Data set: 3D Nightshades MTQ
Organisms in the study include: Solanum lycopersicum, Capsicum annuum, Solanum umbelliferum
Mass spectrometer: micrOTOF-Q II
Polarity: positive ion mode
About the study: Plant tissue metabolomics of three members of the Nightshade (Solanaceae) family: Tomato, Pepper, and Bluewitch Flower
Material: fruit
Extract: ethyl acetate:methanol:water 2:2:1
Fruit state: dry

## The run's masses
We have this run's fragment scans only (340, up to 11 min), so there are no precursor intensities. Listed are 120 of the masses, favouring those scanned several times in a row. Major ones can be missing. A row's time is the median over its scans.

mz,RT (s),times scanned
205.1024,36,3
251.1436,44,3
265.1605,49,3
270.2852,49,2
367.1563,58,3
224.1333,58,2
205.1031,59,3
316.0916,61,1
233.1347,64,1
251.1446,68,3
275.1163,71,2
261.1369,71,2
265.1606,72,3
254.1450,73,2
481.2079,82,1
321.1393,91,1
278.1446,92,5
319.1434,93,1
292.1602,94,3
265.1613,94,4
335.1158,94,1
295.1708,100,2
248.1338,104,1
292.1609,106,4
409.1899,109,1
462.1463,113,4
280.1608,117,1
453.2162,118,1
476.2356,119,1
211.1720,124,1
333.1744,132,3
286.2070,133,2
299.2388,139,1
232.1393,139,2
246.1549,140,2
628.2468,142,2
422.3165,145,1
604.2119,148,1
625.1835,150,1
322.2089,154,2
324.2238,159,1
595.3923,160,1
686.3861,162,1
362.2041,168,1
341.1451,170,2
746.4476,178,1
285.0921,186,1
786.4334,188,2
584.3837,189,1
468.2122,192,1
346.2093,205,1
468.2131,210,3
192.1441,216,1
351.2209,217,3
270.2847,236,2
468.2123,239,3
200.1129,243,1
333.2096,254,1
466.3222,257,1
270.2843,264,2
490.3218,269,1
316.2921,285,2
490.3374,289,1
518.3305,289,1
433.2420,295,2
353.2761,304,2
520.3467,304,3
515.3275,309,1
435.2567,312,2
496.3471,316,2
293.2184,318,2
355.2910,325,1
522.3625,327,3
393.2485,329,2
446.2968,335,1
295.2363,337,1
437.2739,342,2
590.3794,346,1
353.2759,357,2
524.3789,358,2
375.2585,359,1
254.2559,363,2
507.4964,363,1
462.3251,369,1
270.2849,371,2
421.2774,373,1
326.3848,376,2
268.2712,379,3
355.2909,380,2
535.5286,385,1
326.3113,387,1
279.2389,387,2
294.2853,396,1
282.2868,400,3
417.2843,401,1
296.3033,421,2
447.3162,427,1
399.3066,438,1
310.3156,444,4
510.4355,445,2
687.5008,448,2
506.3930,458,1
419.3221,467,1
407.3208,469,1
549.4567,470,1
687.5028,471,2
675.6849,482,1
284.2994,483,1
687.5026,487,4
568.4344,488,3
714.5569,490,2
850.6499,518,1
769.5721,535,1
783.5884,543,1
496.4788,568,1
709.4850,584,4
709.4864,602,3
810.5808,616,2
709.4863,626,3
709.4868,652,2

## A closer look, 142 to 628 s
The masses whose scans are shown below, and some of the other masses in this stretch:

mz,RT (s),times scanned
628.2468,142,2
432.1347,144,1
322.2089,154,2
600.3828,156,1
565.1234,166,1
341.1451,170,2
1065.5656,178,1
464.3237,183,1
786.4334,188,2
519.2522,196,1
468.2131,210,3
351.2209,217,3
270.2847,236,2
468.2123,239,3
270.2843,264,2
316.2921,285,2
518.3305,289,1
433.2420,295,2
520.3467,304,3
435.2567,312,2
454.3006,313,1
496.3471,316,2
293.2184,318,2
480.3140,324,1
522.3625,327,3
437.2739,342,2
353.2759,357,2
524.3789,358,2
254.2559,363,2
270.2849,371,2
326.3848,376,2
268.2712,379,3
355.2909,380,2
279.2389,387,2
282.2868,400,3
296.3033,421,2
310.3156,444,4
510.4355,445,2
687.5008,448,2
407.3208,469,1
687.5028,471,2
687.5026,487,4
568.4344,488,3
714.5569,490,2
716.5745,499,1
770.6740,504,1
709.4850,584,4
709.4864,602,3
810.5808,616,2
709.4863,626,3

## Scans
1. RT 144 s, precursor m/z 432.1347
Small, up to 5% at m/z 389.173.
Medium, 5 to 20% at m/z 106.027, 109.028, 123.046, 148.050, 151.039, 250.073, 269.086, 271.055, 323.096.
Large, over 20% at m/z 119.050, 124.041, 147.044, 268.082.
Ion C21H22NO9+, likely [M+H]+ of C21H21NO9; structure open. Estimated probability 0.88.
Peak formulas, by exact mass:
  109.028 = C6H5O2+
  119.050 = C8H7O+
  123.046 = C7H7O2+
  124.041 = C6H6NO2+
  147.044 = C9H7O2+
  151.039 = C8H7O3+
  250.073 = C12H12NO5+ (loss of C9H10O4)
  268.082 = C12H14NO6+ (loss of C9H8O3)
Ranked candidates for C21H21NO9 [M+H]+:
  O=C(C=Cc1ccc(O)cc1)OC1OC(COC(=O)c2cccnc2)C(O)C(O)C1O (in silico) 0.15
  O=C(C=Cc1ccc(O)cc1)OCC1OC(OC(=O)c2cccnc2)C(O)C(O)C1O (in silico) 0.04
  none of these 0.81

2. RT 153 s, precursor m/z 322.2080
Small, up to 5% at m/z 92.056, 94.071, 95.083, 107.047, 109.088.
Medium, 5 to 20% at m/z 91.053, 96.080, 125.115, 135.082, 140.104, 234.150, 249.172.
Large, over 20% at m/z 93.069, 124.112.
Ion formula probably C19H24N5+. Estimated probability 0.70.
Peak formulas, by exact mass:
  91.053 = C7H7+
  93.069 = C7H9+
  96.080 = C6H10N+
  124.112 = C8H14N+ (loss of C11H10N4)

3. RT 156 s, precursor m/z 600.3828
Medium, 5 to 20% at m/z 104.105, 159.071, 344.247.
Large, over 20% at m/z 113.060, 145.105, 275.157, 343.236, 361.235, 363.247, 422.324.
Ion formula probably C33H55NNaO7+. This ion alone may not settle the call. Estimated probability 0.57.
Peak formulas, by exact mass:
  113.060 = C6H9O2+
  363.247 = C20H36NaO4+

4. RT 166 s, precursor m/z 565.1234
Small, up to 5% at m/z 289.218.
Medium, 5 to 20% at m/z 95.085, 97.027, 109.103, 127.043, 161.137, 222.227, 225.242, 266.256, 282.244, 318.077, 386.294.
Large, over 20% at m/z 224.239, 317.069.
Ion formula probably C25H25O15+. Estimated probability 0.54.
Peak formulas, by exact mass:
  95.085 = C7H11+
  97.027 = C5H5O2+
  109.103 = C8H13+

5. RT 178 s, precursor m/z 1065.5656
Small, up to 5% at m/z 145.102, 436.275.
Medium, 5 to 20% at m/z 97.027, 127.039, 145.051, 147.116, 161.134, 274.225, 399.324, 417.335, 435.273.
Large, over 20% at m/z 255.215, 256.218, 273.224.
Composition C51H85O23+; not identified further. Estimated probability 1.00. Class: Steroids and steroid derivatives.
Peak formulas, by exact mass:
  97.027 = C5H5O2+
  127.039 = C6H7O3+
  145.051 = C6H9O4+
  145.102 = C11H13+
  147.116 = C11H15+
  161.134 = C12H17+
  273.224 = C19H29O+
  399.324 = C27H43O2+
  417.335 = C27H45O3+

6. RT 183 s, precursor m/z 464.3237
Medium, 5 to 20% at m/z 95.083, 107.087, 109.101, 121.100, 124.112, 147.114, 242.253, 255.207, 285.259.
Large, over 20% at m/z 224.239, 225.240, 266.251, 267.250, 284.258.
A weak lead: HexCer 17:0;O2, C23H45NO8, [M+H]+. Estimated probability 0.57.
Peak formulas, by exact mass:
  107.087 = C8H11+
  109.101 = C8H13+
  121.100 = C9H13+
  124.112 = C8H14N+
  224.239 = C15H30N+
  266.251 = C17H32NO+ (loss of C6H14O7)
  284.258 = C17H34NO2+ (loss of C6H12O6)

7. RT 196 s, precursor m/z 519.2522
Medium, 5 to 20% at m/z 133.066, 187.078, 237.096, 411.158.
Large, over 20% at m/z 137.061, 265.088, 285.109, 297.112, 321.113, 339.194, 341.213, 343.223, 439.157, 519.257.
Ion C26H40NaO9+, likely [M+Na]+ of C26H40O9; structure open. This scan alone may not settle the call. Estimated probability 0.75.
Peak formulas, by exact mass:
  133.066 = C9H9O+
  137.061 = C8H9O2+
  237.096 = C9H17O7+
  297.112 = C16H18NaO4+
  321.113 = C11H22NaO9+ (loss of C15H18)
  339.194 = C20H28NaO3+ (loss of C6H12O6)
  341.213 = C22H29O3+
  343.223 = C20H32NaO3+ (loss of C6H8O6)
  411.158 = C18H28NaO9+ (loss of C8H12)
  519.257 = C26H40NaO9+ precursor

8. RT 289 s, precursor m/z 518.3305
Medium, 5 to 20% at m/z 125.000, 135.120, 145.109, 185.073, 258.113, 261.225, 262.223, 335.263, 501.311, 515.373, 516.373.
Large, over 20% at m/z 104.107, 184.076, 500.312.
Ion formula probably C26H49NO7P+. This scan alone may not settle the call. Estimated probability 0.68.
Peak formulas, by exact mass:
  104.107 = C5H14NO+
  125.000 = C2H6O4P+
  184.076 = C12H10NO+
  500.312 = C26H47NO6P+ (loss of H2O)

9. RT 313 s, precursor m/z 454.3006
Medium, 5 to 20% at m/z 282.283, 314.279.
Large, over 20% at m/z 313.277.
Probably LPE 16:0, C21H44NO7P, as [M+H]+. Estimated probability 0.84.
Peak formulas, by exact mass:
  282.283 = C18H36NO+ (loss of C3H9O6P)
  313.277 = C19H37O3+ (loss of C2H8NO4P)

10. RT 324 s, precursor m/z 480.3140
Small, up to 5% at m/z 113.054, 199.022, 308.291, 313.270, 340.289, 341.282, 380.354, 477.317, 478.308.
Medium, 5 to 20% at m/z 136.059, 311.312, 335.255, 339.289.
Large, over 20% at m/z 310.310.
Ion formula probably C23H47NO7P+. Estimated probability 0.68.
Peak formulas, by exact mass:
  136.059 = C4H10NO4+
  310.310 = C20H40NO+ (loss of C3H7O6P)
  335.255 = C21H35O3+
  339.289 = C21H39O3+ (loss of C2H8NO4P)

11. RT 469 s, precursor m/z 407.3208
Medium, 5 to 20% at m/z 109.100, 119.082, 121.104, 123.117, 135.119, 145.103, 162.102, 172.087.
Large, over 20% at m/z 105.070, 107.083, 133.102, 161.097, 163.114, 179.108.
Ion C25H43O4+, likely [M+H]+ of C25H42O4; structure open. This scan alone may not settle the call. Estimated probability 0.75.
Peak formulas, by exact mass:
  105.070 = C8H9+
  109.100 = C8H13+
  123.117 = C9H15+
  133.102 = C10H13+
  135.119 = C10H15+
  161.097 = C11H13O+
  179.108 = C11H15O2+
Ranked candidates for C25H42O4 [M+H]+:
  CCCCCCCCCCCCCC(=O)OC1CC(C)(C)C2=CC(=O)OC2(C)C1 (in silico) 0.15
  none of these 0.85

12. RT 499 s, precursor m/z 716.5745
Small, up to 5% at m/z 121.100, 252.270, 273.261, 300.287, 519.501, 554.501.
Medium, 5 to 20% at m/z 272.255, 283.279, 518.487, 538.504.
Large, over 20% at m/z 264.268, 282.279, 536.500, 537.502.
Probably HexCer 34:1;O3, C40H77NO9, as [M+H]+. This scan alone may not settle the call. Estimated probability 0.86.
Peak formulas, by exact mass:
  121.100 = C9H13+
  264.268 = C18H34N+
  282.279 = C18H36NO+
  536.500 = C34H66NO3+ (loss of C6H12O6)

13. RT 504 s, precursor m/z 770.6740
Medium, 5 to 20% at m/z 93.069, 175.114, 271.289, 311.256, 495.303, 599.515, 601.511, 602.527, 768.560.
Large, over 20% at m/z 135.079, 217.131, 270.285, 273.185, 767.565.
Ion formula probably C49H88NO5+. This scan alone may not settle the call.

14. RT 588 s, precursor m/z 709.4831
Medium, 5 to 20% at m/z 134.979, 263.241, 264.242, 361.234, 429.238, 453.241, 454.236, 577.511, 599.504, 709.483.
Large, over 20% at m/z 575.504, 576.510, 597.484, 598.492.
Tentatively CCCCCC=CCC=CCCCCCCCC(=O)OC(COC(=O)CCCCCCCCCCCCCCC)COP(=O)(O)OC or a related isomer (C38H71O8P, [M+Na]+). Estimated probability 0.66.
Peak formulas, by exact mass:
  599.504 = C37H68NaO4+ (loss of CH3O4P)
  709.483 = C38H71NaO8P+ precursor

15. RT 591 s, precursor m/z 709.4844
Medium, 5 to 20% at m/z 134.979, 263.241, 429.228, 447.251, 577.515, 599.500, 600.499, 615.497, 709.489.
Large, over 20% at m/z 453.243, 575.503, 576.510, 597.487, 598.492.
Ion C38H71NaO8P+, likely [M+Na]+ of C38H71O8P; structure open. This ion alone may not settle the call. Estimated probability 0.74.
Peak formulas, by exact mass:
  615.497 = C37H68NaO5+ (loss of CH3O3P)

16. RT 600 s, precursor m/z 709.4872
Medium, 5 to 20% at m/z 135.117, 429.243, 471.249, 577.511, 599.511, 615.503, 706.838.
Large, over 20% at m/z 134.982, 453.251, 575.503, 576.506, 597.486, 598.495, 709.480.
Composition C38H71NaO8P+; not identified further. Estimated probability 0.90. Class: Glycerophospholipids. This scan alone may not settle the call.
Peak formulas, by exact mass:
  135.117 = C10H15+
  615.503 = C37H68NaO5+ (loss of CH3O3P)
  709.480 = C38H71NaO8P+ precursor

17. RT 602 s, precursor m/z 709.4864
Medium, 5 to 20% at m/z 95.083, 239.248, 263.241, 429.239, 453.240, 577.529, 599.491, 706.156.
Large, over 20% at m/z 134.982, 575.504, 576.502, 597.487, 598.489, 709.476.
Tentatively CCCCCC=CCC=CCCCCCCCC(=O)OC(COC(=O)CCCCCCCCCCCCCCC)COP(=O)(O)OC or a related isomer (C38H71O8P, [M+Na]+). Estimated probability 0.66. Class: Glycerophospholipids.
Peak formulas, by exact mass:
  134.982 = CH5NaO4P+
  453.240 = C22H39NaO6P+
  709.476 = C38H71NaO8P+ precursor

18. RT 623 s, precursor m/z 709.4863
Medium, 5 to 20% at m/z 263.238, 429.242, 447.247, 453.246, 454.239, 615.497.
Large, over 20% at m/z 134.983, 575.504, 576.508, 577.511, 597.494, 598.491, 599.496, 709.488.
Tentatively CCCCCC=CCC=CCCCCCCCC(=O)OC(COC(=O)CCCCCCCCCCCCCCC)COP(=O)(O)OC or a related isomer (C38H71O8P, [M+Na]+). Estimated probability 0.67. Class: Glycerophospholipids.
Peak formulas, by exact mass:
  615.497 = C37H68NaO5+ (loss of CH3O3P)

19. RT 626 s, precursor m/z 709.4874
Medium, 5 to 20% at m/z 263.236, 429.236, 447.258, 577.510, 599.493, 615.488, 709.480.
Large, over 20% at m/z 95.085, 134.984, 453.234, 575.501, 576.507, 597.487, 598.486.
Tentatively CCCCCC=CCC=CCCCCCCCC(=O)OC(COC(=O)CCCCCCCCCCCCCCC)COP(=O)(O)OC or a related isomer (C38H71O8P, [M+Na]+). Estimated probability 0.67. Class: Glycerophospholipids.
Peak formulas, by exact mass:
  134.984 = C3H4O4P+
  453.234 = C22H39NaO6P+
  709.480 = C38H71NaO8P+ precursor

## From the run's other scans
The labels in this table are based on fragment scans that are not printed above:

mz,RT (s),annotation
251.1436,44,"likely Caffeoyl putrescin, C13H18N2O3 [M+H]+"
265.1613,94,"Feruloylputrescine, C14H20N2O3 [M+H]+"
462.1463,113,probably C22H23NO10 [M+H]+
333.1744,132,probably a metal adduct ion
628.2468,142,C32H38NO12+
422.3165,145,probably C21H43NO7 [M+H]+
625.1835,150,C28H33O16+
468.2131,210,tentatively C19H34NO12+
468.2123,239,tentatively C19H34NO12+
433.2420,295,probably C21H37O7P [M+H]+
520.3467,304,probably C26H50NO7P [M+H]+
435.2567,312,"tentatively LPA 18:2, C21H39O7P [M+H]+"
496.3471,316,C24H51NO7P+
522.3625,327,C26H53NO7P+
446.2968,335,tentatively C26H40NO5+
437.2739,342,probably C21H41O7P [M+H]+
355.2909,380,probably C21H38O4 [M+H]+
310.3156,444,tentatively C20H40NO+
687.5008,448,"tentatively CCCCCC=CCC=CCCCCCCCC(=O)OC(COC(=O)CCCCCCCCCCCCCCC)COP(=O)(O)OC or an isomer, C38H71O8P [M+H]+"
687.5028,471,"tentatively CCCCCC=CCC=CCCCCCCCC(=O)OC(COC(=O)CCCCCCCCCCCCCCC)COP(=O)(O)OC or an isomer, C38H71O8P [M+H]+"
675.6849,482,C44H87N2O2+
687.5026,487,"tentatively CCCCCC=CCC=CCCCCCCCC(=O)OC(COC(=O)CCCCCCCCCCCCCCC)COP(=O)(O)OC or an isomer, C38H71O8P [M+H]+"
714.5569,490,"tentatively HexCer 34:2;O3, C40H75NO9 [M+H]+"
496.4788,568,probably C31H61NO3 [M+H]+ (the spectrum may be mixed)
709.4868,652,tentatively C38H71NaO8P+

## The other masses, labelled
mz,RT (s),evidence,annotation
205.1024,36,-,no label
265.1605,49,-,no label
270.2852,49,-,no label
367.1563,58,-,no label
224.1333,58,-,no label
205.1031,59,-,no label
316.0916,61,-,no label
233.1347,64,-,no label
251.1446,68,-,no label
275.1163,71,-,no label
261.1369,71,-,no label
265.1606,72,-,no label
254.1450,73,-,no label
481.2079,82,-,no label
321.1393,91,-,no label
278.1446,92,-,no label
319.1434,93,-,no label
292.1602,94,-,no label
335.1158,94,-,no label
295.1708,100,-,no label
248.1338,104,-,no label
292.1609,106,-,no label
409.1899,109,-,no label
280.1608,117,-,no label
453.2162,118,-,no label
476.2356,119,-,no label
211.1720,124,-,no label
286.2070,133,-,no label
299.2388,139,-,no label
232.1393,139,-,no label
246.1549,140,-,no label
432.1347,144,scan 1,probably C21H21NO9 [M+H]+
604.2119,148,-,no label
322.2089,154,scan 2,tentatively C19H24N5+
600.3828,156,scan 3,tentatively C33H55NNaO7+
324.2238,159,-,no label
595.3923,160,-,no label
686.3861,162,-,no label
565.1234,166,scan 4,tentatively C25H25O15+
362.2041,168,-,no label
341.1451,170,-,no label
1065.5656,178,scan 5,C51H85O23+
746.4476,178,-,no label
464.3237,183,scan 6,"tentatively HexCer 17:0;O2, C23H45NO8 [M+H]+"
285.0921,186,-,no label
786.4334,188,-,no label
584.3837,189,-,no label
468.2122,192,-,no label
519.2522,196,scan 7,probably C26H40O9 [M+Na]+
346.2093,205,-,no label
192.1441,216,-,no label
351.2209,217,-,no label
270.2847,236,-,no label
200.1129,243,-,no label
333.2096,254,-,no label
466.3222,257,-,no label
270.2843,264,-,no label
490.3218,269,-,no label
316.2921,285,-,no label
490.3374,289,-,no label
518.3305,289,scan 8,tentatively C26H49NO7P+
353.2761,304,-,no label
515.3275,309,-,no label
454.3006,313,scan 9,"likely LPE 16:0, C21H44NO7P [M+H]+"
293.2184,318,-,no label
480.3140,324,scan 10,tentatively C23H47NO7P+
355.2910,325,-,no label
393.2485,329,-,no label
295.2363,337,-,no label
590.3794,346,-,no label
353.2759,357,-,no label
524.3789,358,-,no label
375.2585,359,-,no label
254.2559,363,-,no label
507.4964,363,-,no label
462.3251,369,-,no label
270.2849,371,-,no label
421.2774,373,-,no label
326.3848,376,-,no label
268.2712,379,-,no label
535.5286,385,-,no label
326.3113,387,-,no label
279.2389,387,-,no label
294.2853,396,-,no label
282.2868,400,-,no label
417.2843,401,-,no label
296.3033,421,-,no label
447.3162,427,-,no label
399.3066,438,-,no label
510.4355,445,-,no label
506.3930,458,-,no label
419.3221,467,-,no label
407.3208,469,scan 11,probably C25H42O4 [M+H]+
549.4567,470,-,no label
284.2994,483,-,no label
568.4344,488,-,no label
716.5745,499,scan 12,"likely HexCer 34:1;O3, C40H77NO9 [M+H]+"
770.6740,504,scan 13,tentatively C49H88NO5+
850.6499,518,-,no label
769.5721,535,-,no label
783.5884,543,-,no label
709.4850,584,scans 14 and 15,"tentatively CCCCCC=CCC=CCCCCCCCC(=O)OC(COC(=O)CCCCCCCCCCCCCCC)COP(=O)(O)OC or an isomer, C38H71O8P [M+Na]+"
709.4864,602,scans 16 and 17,"tentatively CCCCCC=CCC=CCCCCCCCC(=O)OC(COC(=O)CCCCCCCCCCCCCCC)COP(=O)(O)OC or an isomer, C38H71O8P [M+Na]+"
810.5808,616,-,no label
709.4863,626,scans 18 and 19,"tentatively CCCCCC=CCC=CCCCCCCCC(=O)OC(COC(=O)CCCCCCCCCCCCCCC)COP(=O)(O)OC or an isomer, C38H71O8P [M+Na]+"